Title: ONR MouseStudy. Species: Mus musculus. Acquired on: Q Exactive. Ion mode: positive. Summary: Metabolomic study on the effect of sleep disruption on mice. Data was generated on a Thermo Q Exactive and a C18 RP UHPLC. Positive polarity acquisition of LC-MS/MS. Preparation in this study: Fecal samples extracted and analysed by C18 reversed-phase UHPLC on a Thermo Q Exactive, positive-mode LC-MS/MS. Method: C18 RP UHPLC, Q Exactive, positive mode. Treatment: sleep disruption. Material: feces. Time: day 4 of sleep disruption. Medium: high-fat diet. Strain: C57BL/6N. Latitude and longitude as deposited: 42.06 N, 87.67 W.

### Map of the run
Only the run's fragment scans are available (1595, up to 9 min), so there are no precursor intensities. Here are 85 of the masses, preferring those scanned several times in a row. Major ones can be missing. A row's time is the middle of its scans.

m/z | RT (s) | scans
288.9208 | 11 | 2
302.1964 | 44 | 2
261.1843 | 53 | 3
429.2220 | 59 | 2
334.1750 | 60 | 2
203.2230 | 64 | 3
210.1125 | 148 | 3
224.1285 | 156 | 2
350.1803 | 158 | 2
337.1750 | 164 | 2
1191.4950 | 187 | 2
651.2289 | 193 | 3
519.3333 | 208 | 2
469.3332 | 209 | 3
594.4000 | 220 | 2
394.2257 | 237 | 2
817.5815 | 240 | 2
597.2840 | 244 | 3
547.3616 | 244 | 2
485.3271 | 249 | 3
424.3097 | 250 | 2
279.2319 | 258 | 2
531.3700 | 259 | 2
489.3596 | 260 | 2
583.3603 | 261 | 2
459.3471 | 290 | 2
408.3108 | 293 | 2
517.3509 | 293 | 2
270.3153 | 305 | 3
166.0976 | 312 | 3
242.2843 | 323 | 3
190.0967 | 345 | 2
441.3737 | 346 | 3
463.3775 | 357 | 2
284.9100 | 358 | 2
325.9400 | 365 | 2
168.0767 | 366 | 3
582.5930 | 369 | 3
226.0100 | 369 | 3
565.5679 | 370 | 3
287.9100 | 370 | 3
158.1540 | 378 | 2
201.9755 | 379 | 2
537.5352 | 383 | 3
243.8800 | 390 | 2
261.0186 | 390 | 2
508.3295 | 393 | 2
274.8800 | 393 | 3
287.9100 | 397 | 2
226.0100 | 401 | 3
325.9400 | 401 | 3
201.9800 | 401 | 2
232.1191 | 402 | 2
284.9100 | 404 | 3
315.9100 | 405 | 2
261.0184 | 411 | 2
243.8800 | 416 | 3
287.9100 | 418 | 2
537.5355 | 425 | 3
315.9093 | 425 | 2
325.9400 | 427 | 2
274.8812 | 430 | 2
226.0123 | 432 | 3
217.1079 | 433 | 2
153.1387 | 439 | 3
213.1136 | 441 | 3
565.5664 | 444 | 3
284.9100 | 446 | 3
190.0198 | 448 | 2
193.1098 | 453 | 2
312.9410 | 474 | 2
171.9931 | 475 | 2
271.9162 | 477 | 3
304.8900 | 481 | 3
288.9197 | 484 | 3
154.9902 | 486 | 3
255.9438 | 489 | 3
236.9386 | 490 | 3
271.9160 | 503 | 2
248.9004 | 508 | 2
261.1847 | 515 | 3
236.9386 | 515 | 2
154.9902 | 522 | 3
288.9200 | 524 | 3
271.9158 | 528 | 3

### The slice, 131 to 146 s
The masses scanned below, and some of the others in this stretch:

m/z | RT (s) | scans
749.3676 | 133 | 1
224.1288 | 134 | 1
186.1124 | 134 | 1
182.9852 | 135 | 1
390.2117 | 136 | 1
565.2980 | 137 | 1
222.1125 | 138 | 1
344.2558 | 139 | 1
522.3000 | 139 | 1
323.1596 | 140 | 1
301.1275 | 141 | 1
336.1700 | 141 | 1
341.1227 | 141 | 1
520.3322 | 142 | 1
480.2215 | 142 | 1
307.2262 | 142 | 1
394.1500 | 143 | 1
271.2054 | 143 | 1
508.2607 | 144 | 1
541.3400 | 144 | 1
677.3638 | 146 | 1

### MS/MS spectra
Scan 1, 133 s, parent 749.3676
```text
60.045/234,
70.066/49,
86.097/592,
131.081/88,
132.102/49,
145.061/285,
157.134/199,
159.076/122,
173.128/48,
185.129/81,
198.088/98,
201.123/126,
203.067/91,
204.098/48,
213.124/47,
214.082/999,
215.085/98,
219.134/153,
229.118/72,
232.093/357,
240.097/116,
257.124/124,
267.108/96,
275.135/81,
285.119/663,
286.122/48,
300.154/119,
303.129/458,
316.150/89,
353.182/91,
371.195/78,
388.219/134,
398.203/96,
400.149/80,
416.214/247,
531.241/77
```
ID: Best ion formula, uncertain: C30H53N8O14+. (p = 0.61).
Peak assignments:
  m/z 60.045 C2H6NO+
  m/z 70.066 C4H8N+
  m/z 86.097 C5H12N+
  m/z 131.081 C5H11N2O2+
  m/z 132.102 C6H14NO2+
  m/z 145.061 C5H9N2O3+
  m/z 157.134 C8H17N2O+
  m/z 159.076 C6H11N2O3+
  m/z 173.128 C8H17N2O2+
  m/z 185.129 C9H17N2O2+
  m/z 198.088 C8H12N3O3+
  m/z 201.123 C9H17N2O3+
  m/z 213.124 C10H17N2O3+
  m/z 240.097 C10H14N3O4+

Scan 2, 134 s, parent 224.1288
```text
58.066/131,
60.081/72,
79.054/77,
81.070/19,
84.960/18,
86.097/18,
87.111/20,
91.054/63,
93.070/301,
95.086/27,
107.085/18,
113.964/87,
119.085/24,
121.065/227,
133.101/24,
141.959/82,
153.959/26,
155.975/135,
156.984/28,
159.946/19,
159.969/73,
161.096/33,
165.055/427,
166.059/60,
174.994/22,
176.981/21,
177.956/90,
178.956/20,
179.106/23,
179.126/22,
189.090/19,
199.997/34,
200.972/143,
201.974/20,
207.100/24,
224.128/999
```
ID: Ion formula C12H18NO3+; adduct and structure open. (p = 1.00).
Peak assignments:
  m/z 58.066 C3H8N+
  m/z 60.081 C3H10N+
  m/z 79.054 C6H7+
  m/z 81.070 C6H9+
  m/z 86.097 C5H12N+
  m/z 91.054 C7H7+
  m/z 93.070 C7H9+
  m/z 95.086 C7H11+
  m/z 107.085 C8H11+
  m/z 119.085 C9H11+
  m/z 121.065 C8H9O+
  m/z 133.101 C10H13+ (C2H5NO3 lost)
  m/z 161.096 C11H13O+ (CH5NO2 lost)
  m/z 165.055 C9H9O3+ (C3H9N lost)
  m/z 179.106 C11H15O2+ (CH3NO lost)
  m/z 189.090 C12H13O2+ (H2O + NH3 lost)
  m/z 207.100 C12H15O3+ (NH3 lost)
  m/z 224.128 precursor

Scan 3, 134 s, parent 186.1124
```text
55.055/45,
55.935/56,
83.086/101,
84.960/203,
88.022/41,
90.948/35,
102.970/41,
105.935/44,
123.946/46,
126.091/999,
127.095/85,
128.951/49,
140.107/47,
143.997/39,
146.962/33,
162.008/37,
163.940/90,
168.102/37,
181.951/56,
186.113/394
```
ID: C9H16NO3+; most likely C9H15NO3 as [M+H]+. No structure assigned. This scan alone may not settle the call. (p = 0.72).
Peak assignments:
  m/z 55.055 C4H7+
  m/z 83.086 C6H11+
  m/z 126.091 C7H12NO+ (C2H4O2 lost)
  m/z 140.107 C8H14NO+ (CH2O2 lost)
  m/z 186.113 precursor

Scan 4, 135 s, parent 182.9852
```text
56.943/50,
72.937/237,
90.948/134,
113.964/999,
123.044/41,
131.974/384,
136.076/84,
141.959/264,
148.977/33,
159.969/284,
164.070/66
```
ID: Likely inorganic or metal-containing ion. (p = 0.80)

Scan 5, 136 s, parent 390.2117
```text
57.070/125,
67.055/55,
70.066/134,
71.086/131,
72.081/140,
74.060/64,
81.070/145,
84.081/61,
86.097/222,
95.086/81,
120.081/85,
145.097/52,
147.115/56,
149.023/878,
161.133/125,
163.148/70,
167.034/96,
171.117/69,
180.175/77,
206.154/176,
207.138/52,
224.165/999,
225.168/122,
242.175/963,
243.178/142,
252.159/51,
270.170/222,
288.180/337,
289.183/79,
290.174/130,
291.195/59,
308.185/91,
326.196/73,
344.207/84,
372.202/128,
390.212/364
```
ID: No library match. Formula: undetermined. Mass differences fit H2O to 372.202. Low-mass fragments fit 171.117 C13H15+, 163.148 C12H19+, 161.133 C12H17+, 120.081 C8H10N+, 95.086 C7H11+, 86.097 C5H12N+, 84.081 C5H10N+, 81.070 C6H9+, 74.060 C3H8NO+, 72.081 C4H10N+, 71.086 C5H11+, 70.066 C4H8N+, 67.055 C5H7+, 57.070 C4H9+. Possible markers: 86.097 (leucine or isoleucine immonium).

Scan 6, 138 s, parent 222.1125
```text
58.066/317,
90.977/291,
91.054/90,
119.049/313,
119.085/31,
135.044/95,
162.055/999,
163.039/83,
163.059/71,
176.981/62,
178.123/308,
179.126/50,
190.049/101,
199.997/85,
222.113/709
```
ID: Ion formula C12H16NO3+; adduct and structure open. (p = 0.98).
Peak assignments:
  m/z 58.066 C3H8N+
  m/z 91.054 C7H7+
  m/z 119.049 C8H7O+
  m/z 135.044 C8H7O2+ (C4H9NO lost)
  m/z 162.055 C9H8NO2+ (C3H8O lost)
  m/z 163.039 C9H7O3+ (C3H9N lost)
  m/z 178.123 C11H16NO+ (CO2 lost)
  m/z 222.113 precursor

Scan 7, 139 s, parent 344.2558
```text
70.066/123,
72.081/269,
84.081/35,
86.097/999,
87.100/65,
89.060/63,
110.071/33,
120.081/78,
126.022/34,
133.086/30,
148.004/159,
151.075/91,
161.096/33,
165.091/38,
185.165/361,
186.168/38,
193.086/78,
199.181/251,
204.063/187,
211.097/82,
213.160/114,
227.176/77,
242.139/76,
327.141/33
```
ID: C17H34N3O4+; most likely C17H33N3O4 as [M+H]+. No structure assigned. (p = 0.91). Likely class: Polypeptides.
Candidates for C17H33N3O4 [M+H]+, with the chance of each:
  Val-Ile-Ile, CCC(C)C(NC(=O)C(NC(=O)C(N)C(C)C)C(C)CC)C(=O)O 0.06
  Val-Ile-Leu, CCC(C)C(NC(=O)C(N)C(C)C)C(=O)NC(CC(C)C)C(=O)O 0.04
  Val-Leu-Ile, CCC(C)C(NC(=O)C(CC(C)C)NC(=O)C(N)C(C)C)C(=O)O 0.03
  none of these 0.87
Peak assignments:
  m/z 70.066 C4H8N+
  m/z 72.081 C4H10N+
  m/z 86.097 C5H12N+
  m/z 120.081 C8H10N+
  m/z 151.075 C9H11O2+
  m/z 185.165 C10H21N2O+
  m/z 199.181 C11H23N2O+
  m/z 213.160 C11H21N2O2+
  m/z 227.176 C12H23N2O2+
  m/z 242.139 C12H20NO4+

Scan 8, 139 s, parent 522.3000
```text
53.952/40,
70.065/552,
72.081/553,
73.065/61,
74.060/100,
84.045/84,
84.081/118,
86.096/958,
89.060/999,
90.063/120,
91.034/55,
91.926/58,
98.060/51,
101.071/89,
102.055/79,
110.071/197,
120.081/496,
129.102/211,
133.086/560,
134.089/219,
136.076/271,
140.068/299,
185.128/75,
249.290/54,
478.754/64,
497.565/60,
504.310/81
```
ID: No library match. Formula: undetermined. Low-mass fragments fit 120.081 C8H10N+, 102.055 C4H8NO2+, 101.071 C4H9N2O+, 89.060 C4H9O2+, 86.096 C5H12N+, 84.081 C5H10N+, 84.045 C4H6NO+, 74.060 C3H8NO+, 72.081 C4H10N+, 70.065 C4H8N+. Possible markers: 120.081 (phenylalanine immonium), 89.060 (polyethylene glycol unit), 86.096 (leucine or isoleucine immonium).

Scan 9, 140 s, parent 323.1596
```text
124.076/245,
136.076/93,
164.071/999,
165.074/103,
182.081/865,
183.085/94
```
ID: Best ion formula, uncertain: C16H23N2O5+. (p = 0.51).
Peak assignments:
  m/z 124.076 C7H10NO+
  m/z 136.076 C8H10NO+
  m/z 164.071 C9H10NO2+
  m/z 182.081 C9H12NO3+

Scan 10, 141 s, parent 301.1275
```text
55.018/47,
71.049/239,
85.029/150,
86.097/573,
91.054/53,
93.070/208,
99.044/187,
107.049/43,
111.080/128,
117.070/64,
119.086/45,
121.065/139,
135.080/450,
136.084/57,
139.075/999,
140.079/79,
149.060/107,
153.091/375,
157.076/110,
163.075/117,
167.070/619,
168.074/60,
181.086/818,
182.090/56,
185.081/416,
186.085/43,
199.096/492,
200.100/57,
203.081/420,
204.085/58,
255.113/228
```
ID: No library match. Formula: undetermined. Mass differences fit C6H10O5 to 139.075, C6H12O6 to 121.065. Low-mass fragments fit 157.076 C10H9N2+, 117.070 C9H9+, 93.070 C7H9+, 91.054 C7H7+, 86.097 C5H12N+, 85.029 C4H5O2+. Possible markers: 86.097 (leucine or isoleucine immonium).

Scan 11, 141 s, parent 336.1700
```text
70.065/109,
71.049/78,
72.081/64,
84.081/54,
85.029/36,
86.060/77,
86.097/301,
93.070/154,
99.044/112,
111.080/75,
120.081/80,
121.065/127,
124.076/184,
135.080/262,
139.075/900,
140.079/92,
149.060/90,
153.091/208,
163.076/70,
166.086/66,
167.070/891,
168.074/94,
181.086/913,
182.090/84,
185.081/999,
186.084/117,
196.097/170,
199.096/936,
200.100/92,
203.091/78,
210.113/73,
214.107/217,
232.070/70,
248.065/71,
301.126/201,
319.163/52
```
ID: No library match. Formula: undetermined. Low-mass fragments fit 120.081 C8H10N+, 93.070 C7H9+, 86.097 C5H12N+, 86.060 C4H8NO+, 84.081 C5H10N+, 72.081 C4H10N+, 70.065 C4H8N+. Possible markers: 86.097 (leucine or isoleucine immonium).

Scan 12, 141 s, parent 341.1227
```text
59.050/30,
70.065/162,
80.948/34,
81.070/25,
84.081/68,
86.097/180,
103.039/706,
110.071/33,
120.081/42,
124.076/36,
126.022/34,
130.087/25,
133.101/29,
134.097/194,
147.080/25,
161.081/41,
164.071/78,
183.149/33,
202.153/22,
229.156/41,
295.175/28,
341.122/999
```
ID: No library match. Formula: undetermined. Low-mass fragments fit 134.097 C9H12N+, 120.081 C8H10N+, 103.039 C4H7O3+, 86.097 C5H12N+, 84.081 C5H10N+, 70.065 C4H8N+. Possible markers: 86.097 (leucine or isoleucine immonium), 70.065 (proline immonium).

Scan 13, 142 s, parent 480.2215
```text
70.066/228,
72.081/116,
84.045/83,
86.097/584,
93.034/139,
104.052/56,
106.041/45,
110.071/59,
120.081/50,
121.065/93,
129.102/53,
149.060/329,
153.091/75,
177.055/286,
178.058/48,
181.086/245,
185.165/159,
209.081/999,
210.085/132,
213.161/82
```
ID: Best ion formula, uncertain: C24H34NO9+. (p = 0.82).
Peak assignments:
  m/z 93.034 C6H5O+
  m/z 121.065 C8H9O+
  m/z 149.060 C9H9O2+
  m/z 153.091 C9H13O2+
  m/z 177.055 C10H9O3+
  m/z 181.086 C10H13O3+
  m/z 209.081 C11H13O4+

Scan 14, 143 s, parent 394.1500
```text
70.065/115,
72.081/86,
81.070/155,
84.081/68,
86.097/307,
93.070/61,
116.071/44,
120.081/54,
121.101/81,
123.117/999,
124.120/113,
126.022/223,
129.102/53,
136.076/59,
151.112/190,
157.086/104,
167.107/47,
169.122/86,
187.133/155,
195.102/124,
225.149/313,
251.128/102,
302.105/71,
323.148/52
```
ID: Best ion formula, uncertain: C16H28NO8S+. (p = 0.56).
Peak assignments:
  m/z 70.065 C4H8N+
  m/z 72.081 C4H10N+
  m/z 81.070 C6H9+
  m/z 84.081 C5H10N+
  m/z 86.097 C5H12N+
  m/z 93.070 C7H9+
  m/z 116.071 C5H10NO2+
  m/z 120.081 C8H10N+
  m/z 121.101 C9H13+
  m/z 123.117 C9H15+
  m/z 126.022 C2H8NO3S+
  m/z 136.076 C8H10NO+
  m/z 151.112 C10H15O+
  m/z 157.086 C8H13O3+
  m/z 167.107 C10H15O2+
  m/z 169.122 C10H17O2+
  m/z 187.133 C10H19O3+
  m/z 195.102 C11H15O3+
  m/z 225.149 C13H21O3+
  m/z 251.128 C14H19O4+
  m/z 302.105 C13H20NO5S+ (C3H8O3 lost)

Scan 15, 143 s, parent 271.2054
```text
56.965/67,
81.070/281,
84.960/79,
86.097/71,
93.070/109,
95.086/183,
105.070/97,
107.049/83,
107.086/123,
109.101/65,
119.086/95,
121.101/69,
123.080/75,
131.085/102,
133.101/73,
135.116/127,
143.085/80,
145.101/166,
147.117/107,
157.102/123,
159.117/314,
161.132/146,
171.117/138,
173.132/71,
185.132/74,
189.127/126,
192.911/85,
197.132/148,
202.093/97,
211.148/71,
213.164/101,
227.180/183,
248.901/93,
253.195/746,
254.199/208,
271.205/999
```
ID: Ion formula C19H27O+; adduct and structure open. (p = 1.00). Likely class: Steroids and steroid derivatives.
Peak assignments:
  m/z 81.070 C6H9+
  m/z 93.070 C7H9+
  m/z 95.086 C7H11+
  m/z 105.070 C8H9+
  m/z 107.049 C7H7O+
  m/z 107.086 C8H11+
  m/z 109.101 C8H13+
  m/z 119.086 C9H11+
  m/z 121.101 C9H13+
  m/z 123.080 C8H11O+
  m/z 131.085 C10H11+
  m/z 133.101 C10H13+
  m/z 135.116 C10H15+
  m/z 143.085 C11H11+
  m/z 145.101 C11H13+
  m/z 147.117 C11H15+
  m/z 157.102 C12H13+
  m/z 159.117 C12H15+
  m/z 161.132 C12H17+
  m/z 171.117 C13H15+
  m/z 173.132 C13H17+ (C6H10O lost)
  m/z 185.132 C14H17+ (C5H10O lost)
  m/z 189.127 C13H17O+ (C6H10 lost)
  m/z 197.132 C15H17+ (C4H10O lost)
  m/z 211.148 C16H19+ (C3H8O lost)
  m/z 213.164 C16H21+ (C3H6O lost)
  m/z 227.180 C17H23+ (C2H4O lost)
  m/z 253.195 C19H25+ (H2O lost)
  m/z 271.205 precursor

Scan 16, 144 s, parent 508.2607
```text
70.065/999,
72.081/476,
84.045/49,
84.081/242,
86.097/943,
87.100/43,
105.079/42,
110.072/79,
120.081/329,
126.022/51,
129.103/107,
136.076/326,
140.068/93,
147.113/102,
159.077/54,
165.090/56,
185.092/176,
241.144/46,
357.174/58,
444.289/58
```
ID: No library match. Formula: undetermined. Low-mass fragments fit 120.081 C8H10N+, 86.097 C5H12N+, 84.081 C5H10N+, 72.081 C4H10N+, 70.065 C4H8N+. Possible markers: 120.081 (phenylalanine immonium), 86.097 (leucine or isoleucine immonium), 84.081 (lysine or pipecolate immonium).

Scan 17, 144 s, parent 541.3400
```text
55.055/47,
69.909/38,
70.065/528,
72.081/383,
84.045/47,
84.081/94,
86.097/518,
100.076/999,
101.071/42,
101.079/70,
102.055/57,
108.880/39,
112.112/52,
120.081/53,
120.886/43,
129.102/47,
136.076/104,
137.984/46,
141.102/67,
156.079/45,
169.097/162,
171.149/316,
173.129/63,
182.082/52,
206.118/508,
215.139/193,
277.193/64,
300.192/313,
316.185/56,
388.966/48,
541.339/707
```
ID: C30H45N4O5+; most likely C30H44N4O5 as [M+H]+. No structure assigned. This scan alone may not settle the call. (p = 0.77).
Candidates for C30H44N4O5 [M+H]+, with the chance of each:
  CC(=O)NCCCNCCCCN(CCCNC(=O)CCc1ccc(O)cc1)C(=O)CCc1ccc(O)cc1 (in silico) 0.14
  none of these 0.86
Peak assignments:
  m/z 55.055 C4H7+
  m/z 70.065 C4H8N+
  m/z 72.081 C4H10N+
  m/z 84.045 C4H6NO+
  m/z 84.081 C5H10N+
  m/z 86.097 C5H12N+
  m/z 100.076 C5H10NO+
  m/z 101.071 C4H9N2O+
  m/z 102.055 C4H8NO2+
  m/z 112.112 C7H14N+
  m/z 120.081 C8H10N+
  m/z 129.102 C6H13N2O+
  m/z 136.076 C8H10NO+
  m/z 141.102 C7H13N2O+
  m/z 169.097 C8H13N2O2+
  m/z 171.149 C9H19N2O+
  m/z 173.129 C8H17N2O2+
  m/z 182.082 C9H12NO3+
  m/z 206.118 C12H16NO2+
  m/z 215.139 C10H19N2O3+
  m/z 277.193 C16H25N2O2+
  m/z 300.192 C14H26N3O4+
  m/z 316.185 C14H26N3O5+
  m/z 541.339 precursor

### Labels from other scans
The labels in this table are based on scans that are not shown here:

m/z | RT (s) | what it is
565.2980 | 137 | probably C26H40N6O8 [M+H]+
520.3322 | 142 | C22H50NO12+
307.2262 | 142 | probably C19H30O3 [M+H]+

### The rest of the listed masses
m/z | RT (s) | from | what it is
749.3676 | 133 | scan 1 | tentatively C30H53N8O14+
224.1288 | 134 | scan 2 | C12H18NO3+
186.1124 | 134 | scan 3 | probably C9H15NO3 [M+H]+
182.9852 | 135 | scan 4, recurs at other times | probably an inorganic or metal-containing ion (perhaps background, or a peak's tail)
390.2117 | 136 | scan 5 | unassigned
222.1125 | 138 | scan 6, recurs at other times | C12H16NO3+ (perhaps background, or a peak's tail)
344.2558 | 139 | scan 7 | probably C17H33N3O4 [M+H]+
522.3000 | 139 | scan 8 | unassigned
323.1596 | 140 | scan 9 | tentatively C16H23N2O5+
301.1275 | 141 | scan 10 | unassigned
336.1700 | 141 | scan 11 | unassigned
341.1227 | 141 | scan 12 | unassigned
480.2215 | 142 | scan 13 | tentatively C24H34NO9+
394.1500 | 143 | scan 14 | tentatively C16H28NO8S+
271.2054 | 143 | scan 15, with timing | probably [M+H-2H2O]+ of the molecule that gives 307.2262 (C19H30O3)
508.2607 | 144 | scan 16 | unassigned
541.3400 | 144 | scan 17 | probably C30H44N4O5 [M+H]+
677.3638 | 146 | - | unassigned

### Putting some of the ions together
- At 142 s, 2 masses probably come from one molecule, C19H30O3: 307.2262 [M+H]+ and 271.2054 [M+H-2H2O]+.